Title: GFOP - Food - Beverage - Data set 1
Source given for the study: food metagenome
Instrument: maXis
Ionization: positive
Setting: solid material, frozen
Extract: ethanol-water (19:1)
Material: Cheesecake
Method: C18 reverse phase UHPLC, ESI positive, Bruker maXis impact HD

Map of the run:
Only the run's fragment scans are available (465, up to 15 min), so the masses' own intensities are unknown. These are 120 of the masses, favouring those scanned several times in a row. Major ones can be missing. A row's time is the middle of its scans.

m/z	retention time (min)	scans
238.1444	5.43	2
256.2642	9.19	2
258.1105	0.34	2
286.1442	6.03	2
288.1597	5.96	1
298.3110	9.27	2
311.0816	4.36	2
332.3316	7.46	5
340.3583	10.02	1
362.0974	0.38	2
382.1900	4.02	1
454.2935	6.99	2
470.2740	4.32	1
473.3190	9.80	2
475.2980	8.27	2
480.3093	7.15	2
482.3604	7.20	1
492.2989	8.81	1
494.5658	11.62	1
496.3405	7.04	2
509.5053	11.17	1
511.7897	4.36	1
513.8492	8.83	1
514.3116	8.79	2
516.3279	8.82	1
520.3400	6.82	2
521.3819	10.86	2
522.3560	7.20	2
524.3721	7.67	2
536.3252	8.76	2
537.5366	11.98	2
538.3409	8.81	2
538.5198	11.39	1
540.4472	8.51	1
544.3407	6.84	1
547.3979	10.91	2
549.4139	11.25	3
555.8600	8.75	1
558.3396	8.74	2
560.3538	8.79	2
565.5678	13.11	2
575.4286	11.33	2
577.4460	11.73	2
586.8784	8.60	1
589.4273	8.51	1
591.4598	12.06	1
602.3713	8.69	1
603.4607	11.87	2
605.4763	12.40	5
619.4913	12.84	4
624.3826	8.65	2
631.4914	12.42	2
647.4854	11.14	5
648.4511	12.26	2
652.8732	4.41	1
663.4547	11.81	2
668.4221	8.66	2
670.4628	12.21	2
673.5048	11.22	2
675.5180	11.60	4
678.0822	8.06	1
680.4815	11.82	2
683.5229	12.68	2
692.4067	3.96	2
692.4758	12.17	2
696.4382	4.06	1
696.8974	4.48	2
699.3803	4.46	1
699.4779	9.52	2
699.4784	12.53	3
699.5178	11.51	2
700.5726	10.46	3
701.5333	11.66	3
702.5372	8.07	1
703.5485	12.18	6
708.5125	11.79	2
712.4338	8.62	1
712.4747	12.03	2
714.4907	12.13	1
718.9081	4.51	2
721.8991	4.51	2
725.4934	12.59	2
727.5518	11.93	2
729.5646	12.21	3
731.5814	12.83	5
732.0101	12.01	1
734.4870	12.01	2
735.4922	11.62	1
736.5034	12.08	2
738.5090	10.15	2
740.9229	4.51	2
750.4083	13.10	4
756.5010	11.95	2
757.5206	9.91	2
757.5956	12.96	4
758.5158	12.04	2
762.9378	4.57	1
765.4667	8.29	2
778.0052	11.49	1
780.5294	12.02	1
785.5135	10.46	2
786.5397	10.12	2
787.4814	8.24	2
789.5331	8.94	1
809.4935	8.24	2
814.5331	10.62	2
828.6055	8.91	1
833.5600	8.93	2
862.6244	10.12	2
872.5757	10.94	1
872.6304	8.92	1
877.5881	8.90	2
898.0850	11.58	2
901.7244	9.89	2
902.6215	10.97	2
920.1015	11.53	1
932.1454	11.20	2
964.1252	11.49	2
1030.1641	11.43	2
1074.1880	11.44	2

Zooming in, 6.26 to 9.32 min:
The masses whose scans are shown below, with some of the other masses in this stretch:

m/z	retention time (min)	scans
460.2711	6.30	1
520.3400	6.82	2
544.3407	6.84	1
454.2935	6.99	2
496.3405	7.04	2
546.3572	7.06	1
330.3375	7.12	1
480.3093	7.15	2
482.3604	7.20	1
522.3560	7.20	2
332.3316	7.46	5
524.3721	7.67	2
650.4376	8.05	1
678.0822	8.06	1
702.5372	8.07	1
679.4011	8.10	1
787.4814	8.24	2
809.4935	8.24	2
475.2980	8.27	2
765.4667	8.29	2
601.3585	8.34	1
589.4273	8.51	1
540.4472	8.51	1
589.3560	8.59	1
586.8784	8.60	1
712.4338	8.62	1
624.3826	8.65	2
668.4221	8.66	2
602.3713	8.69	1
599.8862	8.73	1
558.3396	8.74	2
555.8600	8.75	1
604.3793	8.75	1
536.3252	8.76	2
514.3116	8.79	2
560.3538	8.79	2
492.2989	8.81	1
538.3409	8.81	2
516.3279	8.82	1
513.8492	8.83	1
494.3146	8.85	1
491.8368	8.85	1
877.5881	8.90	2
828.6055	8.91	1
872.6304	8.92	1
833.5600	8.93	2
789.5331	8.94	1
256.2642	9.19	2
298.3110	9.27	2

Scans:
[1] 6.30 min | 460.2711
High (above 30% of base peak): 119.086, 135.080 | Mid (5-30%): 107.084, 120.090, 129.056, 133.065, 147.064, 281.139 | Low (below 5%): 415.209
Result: Ion formula probably C26H38NO6+. A better scan would help confirm this.
Peak formulas, by exact mass:
119.086 = C9H11+
133.065 = C9H9O+
135.080 = C9H11O+
147.064 = C6H11O4+
281.139 = C15H21O5+

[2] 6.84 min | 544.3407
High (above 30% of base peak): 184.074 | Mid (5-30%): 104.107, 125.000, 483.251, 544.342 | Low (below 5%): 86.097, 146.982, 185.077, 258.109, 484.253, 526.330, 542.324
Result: Likely the lipid LPC 20:4 (C28H50NO7P, [M+H]+).
Peak formulas, by exact mass:
104.107 = C5H14NO+
125.000 = C2H6O4P+
184.074 = C5H15NO4P+
526.330 = C28H49NO6P+ (H2O lost)
544.342 = C28H51NO7P+ precursor

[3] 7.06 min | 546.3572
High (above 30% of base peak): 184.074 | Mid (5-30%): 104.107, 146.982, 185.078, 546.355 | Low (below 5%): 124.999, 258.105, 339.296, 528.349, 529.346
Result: Likely the lipid LPC 20:3 (C28H52NO7P, [M+H]+).
Peak formulas, by exact mass:
104.107 = C5H14NO+
124.999 = C2H6O4P+
184.074 = C5H15NO4P+
546.355 = C28H53NO7P+ precursor

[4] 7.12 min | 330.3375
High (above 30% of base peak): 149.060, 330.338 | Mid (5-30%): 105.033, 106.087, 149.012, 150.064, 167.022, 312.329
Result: Composition C20H44NO2+; not identified further. A better scan would help confirm this.

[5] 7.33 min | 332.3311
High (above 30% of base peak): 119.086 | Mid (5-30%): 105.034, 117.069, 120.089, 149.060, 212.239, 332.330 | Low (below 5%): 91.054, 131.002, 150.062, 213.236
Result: [M]+ of C23H42N; a weak lead is dodecyl-[(4-ethylphenyl)methyl]-dimethylazanium, CCCCCCCCCCCC[N+](C)(C)Cc1ccc(CC)cc1 or something close to it. A better scan would help confirm this.
Peak formulas, by exact mass:
119.086 = C9H11+
332.330 = C23H42N+ precursor

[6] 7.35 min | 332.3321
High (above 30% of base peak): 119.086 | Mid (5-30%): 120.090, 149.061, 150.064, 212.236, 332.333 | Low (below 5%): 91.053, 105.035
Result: [M]+ of C23H42N; a weak lead is dodecyl-[(4-ethylphenyl)methyl]-dimethylazanium, CCCCCCCCCCCC[N+](C)(C)Cc1ccc(CC)cc1 or something close to it. A better scan would help confirm this.
Peak formulas, by exact mass:
119.086 = C9H11+
332.333 = C23H42N+ precursor

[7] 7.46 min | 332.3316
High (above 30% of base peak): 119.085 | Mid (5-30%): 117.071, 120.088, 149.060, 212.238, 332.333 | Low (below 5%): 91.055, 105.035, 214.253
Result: [M]+ of C23H42N; probably dodecyl-[(4-ethylphenyl)methyl]-dimethylazanium, CCCCCCCCCCCC[N+](C)(C)Cc1ccc(CC)cc1 or a near isomer.
Peak formulas, by exact mass:
91.055 = C7H7+
117.071 = C9H9+
119.085 = C9H11+
212.238 = C14H30N+
332.333 = C23H42N+ precursor

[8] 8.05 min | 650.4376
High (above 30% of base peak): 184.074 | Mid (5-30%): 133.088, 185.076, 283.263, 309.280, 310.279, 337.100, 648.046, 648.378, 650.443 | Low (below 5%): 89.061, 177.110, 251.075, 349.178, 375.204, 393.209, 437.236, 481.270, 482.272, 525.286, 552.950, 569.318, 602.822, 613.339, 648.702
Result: Ion formula probably C33H65NO9P+. A better scan would help confirm this.
Peak formulas, by exact mass:
184.074 = C5H15NO4P+
283.263 = C18H35O2+
309.280 = C20H37O2+
349.178 = C16H30O6P+
650.443 = C33H65NO9P+ precursor

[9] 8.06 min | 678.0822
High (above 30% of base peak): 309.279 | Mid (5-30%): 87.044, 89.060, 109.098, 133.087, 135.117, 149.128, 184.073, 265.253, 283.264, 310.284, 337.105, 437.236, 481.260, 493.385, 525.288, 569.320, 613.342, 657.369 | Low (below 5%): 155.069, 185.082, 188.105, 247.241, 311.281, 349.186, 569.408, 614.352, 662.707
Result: Fragments with one fitting formula: 135.117 C10H15+, 89.060 C4H9O2+, 87.044 C4H7O2+.

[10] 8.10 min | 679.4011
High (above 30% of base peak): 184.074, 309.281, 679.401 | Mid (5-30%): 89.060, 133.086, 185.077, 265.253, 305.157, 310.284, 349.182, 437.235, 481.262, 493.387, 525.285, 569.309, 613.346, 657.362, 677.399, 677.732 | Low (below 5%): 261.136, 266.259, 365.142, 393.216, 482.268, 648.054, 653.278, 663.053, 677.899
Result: Fragments with one fitting formula: 133.086 C6H13O3+, 89.060 C4H9O2+.

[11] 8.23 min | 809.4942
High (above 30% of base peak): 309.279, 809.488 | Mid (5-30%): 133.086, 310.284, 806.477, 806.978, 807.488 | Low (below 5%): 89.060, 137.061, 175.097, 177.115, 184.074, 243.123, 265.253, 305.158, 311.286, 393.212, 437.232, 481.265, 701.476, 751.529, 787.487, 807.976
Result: Fragments with one fitting formula: 133.086 C6H13O3+, 89.060 C4H9O2+.

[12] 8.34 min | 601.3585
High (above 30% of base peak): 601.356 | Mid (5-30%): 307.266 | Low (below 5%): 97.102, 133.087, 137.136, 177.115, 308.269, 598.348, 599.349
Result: Fragments with one fitting formula: 133.087 C6H13O3+, 97.102 C7H13+.

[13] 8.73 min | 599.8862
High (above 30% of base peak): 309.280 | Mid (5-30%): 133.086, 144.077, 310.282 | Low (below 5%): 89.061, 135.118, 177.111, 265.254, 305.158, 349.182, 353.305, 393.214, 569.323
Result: Fragments with one fitting formula: 144.077 C5H10N3O2+, 133.086 C6H13O3+.

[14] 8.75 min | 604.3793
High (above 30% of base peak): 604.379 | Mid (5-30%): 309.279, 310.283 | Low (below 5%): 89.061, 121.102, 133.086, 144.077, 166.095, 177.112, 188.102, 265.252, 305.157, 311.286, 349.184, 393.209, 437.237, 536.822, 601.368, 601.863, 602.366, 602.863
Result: Fragments with one fitting formula: 144.077 C5H10N3O2+, 133.086 C6H13O3+.

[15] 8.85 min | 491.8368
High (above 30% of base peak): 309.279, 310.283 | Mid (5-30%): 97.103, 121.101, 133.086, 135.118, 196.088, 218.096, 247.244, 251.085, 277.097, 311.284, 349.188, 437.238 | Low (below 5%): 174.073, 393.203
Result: Fragments with one fitting formula: 133.086 C6H13O3+, 121.101 C9H13+.

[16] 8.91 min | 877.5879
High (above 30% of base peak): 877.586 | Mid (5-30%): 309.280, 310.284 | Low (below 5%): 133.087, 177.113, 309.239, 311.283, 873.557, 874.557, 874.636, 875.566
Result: Ion formula probably C44H86NaO15+. This ion alone may not settle the call.

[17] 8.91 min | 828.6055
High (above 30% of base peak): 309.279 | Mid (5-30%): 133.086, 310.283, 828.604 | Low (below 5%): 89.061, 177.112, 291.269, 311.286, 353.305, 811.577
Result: [M+NH4]+ of C42H82O14; a weak lead is CCCCCCCCC=CCCCCCCCC(=O)OCCOCCOCCOCCOCCOCCOCCOCCOCCOCCOCCOCCO or something close to it.
Peak formulas, by exact mass:
133.086 = C6H13O3+
177.112 = C8H17O4+
309.279 = C20H37O2+
828.604 = C42H86NO14+ precursor

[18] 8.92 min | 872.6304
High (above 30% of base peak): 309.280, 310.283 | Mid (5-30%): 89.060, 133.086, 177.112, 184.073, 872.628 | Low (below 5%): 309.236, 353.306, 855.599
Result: Ion C44H90NO15+, likely [M+NH4]+ of C44H86O15; structure open.
Peak formulas, by exact mass:
89.060 = C4H9O2+
133.086 = C6H13O3+
177.112 = C8H17O4+
309.280 = C20H37O2+
353.306 = C22H41O3+
872.628 = C44H90NO15+ precursor
Chance of each structure for C44H86O15 [M+NH4]+:
CCCCCCCCC=CCCCCCCCC(=O)OCCOCCOCCOCCOCCOCCOCCOCCOCCOCCOCCOCCOCCO (in silico) 0.20
other 0.80

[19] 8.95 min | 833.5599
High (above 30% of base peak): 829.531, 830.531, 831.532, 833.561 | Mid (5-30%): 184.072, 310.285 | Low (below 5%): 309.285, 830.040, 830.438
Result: Elutes with scan 17, and together they fit one molecule, C42H82O14, as [M+NH4]+ there and [M+Na]+ here. So this ion is probably C42H82NaO14+.

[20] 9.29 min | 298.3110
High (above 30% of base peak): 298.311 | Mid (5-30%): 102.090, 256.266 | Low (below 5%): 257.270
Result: Composition C19H40NO+; not identified further. A better scan would help confirm this.

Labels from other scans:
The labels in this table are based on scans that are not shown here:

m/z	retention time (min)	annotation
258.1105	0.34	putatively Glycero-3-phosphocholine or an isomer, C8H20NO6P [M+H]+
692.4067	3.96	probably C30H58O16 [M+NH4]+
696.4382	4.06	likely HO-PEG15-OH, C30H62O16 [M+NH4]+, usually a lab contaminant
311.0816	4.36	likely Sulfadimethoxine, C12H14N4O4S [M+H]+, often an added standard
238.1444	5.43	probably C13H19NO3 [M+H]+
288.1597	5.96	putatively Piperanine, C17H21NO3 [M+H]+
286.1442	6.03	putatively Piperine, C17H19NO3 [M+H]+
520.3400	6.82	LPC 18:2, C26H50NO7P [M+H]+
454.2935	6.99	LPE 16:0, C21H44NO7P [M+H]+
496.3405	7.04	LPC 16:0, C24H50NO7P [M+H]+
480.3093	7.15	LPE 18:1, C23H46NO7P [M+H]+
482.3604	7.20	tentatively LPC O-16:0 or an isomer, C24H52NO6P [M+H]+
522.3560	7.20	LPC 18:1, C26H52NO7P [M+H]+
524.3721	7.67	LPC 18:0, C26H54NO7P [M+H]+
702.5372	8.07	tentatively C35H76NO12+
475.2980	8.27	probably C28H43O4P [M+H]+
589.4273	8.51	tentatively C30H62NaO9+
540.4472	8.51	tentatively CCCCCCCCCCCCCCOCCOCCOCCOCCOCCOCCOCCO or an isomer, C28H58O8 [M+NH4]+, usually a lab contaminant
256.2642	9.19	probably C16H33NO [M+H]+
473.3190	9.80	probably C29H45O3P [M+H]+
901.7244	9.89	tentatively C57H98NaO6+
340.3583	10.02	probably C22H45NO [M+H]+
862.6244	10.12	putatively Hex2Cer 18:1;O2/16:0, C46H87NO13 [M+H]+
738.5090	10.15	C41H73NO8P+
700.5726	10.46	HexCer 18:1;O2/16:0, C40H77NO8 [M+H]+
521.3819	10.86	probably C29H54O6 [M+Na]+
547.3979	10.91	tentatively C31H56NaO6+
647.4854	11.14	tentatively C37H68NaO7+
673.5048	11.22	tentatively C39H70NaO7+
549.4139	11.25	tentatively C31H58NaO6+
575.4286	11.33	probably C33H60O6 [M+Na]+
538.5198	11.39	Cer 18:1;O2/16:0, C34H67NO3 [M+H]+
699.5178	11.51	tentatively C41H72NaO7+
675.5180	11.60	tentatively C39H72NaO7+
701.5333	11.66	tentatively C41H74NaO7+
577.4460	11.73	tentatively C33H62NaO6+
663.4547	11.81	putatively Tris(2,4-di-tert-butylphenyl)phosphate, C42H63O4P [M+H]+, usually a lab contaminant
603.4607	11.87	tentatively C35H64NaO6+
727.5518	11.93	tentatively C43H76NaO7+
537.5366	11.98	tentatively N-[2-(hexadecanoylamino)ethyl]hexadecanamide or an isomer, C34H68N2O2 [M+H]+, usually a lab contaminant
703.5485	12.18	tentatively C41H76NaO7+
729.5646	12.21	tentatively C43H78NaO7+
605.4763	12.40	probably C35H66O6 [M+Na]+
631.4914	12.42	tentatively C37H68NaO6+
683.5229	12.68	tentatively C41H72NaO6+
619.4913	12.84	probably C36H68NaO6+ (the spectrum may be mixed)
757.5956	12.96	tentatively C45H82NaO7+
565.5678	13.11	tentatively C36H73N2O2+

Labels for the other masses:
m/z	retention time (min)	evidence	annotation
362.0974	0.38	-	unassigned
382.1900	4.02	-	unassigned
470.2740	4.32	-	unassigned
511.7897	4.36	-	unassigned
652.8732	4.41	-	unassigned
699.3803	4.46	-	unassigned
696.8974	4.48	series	probably an ethoxylated polymer, one of a series with steps of C2H4O
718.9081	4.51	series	probably an ethoxylated polymer, one of a series with steps of C2H4O
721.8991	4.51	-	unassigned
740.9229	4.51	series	probably an ethoxylated polymer, one of a series with steps of C2H4O
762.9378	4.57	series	probably an ethoxylated polymer, one of a series with steps of C2H4O
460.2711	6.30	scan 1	tentatively C26H38NO6+
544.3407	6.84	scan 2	likely LPC 20:4, C28H50NO7P [M+H]+
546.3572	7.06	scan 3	likely LPC 20:3, C28H52NO7P [M+H]+
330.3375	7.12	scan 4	probably C20H44NO2+
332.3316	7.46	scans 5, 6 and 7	likely dodecyl-[(4-ethylphenyl)methyl]-dimethylazanium or an isomer, C23H42N [M]+, usually a lab contaminant
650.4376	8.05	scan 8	tentatively C33H65NO9P+
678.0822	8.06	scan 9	unassigned
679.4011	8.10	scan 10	unassigned
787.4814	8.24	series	probably an ethoxylated polymer, one of a series with steps of C2H4O
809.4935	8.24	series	probably an ethoxylated polymer, one of a series with steps of C2H4O
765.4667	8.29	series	probably an ethoxylated polymer, one of a series with steps of C2H4O
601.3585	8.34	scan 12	unassigned
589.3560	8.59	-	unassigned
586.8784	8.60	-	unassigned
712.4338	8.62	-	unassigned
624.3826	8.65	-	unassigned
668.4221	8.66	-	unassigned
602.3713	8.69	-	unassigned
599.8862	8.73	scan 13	unassigned
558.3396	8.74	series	probably an ethoxylated polymer, one of a series with steps of C2H4O
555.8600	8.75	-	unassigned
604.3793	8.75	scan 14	unassigned
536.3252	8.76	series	probably an ethoxylated polymer, one of a series with steps of C2H4O
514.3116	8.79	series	probably an ethoxylated polymer, one of a series with steps of C2H4O
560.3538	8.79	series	probably an ethoxylated polymer, one of a series with steps of C2H4O
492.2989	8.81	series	probably an ethoxylated polymer, one of a series with steps of C2H4O
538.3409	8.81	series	probably an ethoxylated polymer, one of a series with steps of C2H4O
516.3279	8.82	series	probably an ethoxylated polymer, one of a series with steps of C2H4O
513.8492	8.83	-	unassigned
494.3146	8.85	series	probably an ethoxylated polymer, one of a series with steps of C2H4O
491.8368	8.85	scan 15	unassigned
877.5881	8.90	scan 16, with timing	probably [M+Na]+ of the molecule that gives 872.6304 (C44H86O15)
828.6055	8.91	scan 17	tentatively CCCCCCCCC=CCCCCCCCC(=O)OCCOCCOCCOCCOCCOCCOCCOCCOCCOCCOCCOCCO or an isomer, C42H82O14 [M+NH4]+, usually a lab contaminant
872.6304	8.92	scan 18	probably C44H86O15 [M+NH4]+
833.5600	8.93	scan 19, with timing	probably [M+Na]+ of the molecule that gives 828.6055 (C42H82O14), usually a lab contaminant
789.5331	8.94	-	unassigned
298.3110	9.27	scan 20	probably C19H40NO+
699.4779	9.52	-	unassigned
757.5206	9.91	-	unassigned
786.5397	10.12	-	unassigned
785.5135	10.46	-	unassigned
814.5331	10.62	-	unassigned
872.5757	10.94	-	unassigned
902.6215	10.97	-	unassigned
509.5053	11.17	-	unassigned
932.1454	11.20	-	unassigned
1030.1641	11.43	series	probably an ethoxylated polymer, one of a series with steps of C2H4O
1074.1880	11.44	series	probably an ethoxylated polymer, one of a series with steps of C2H4O
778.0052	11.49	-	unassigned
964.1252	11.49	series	probably an ethoxylated polymer, one of a series with steps of C2H4O
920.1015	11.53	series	probably an ethoxylated polymer, one of a series with steps of C2H4O
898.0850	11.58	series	probably an ethoxylated polymer, one of a series with steps of C2H4O
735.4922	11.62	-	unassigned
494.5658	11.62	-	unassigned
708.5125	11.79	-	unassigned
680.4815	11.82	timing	probably [M+NH4]+ of the molecule that gives 663.4547 (putatively Tris(2,4-di-tert-butylphenyl)phosphate), usually a lab contaminant
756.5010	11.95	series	probably an ethoxylated polymer, one of a series with steps of C2H4O
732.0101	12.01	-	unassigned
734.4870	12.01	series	probably an ethoxylated polymer, one of a series with steps of C2H4O
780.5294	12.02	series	probably an ethoxylated polymer, one of a series with steps of C2H4O
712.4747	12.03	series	probably an ethoxylated polymer, one of a series with steps of C2H4O
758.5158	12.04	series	probably an ethoxylated polymer, one of a series with steps of C2H4O
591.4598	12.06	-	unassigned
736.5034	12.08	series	probably an ethoxylated polymer, one of a series with steps of C2H4O
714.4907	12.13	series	probably an ethoxylated polymer, one of a series with steps of C2H4O
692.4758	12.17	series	probably an ethoxylated polymer, one of a series with steps of C2H4O
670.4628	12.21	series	probably an ethoxylated polymer, one of a series with steps of C2H4O
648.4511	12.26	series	probably an ethoxylated polymer, one of a series with steps of C2H4O
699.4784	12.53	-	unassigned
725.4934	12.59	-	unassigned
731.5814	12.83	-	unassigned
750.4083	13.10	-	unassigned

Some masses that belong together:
- At 8.91 min, 2 masses probably come from one molecule, tentatively CCCCCCCCC=CCCCCCCCC(=O)OCCOCCOCCOCCOCCOCCOCCOCCOCCOCCOCCOCCO or an isomer (C42H82O14), usually a lab contaminant: 828.6055 [M+NH4]+ and 833.5600 [M+Na]+.
- At 8.92 min, 2 masses probably come from one molecule, C44H86O15: 872.6304 [M+NH4]+ and 877.5881 [M+Na]+.
- At 11.81 min, 2 masses probably come from one molecule, putatively Tris(2,4-di-tert-butylphenyl)phosphate (C42H63O4P), usually a lab contaminant: 663.4547 [M+H]+ and 680.4815 [M+NH4]+.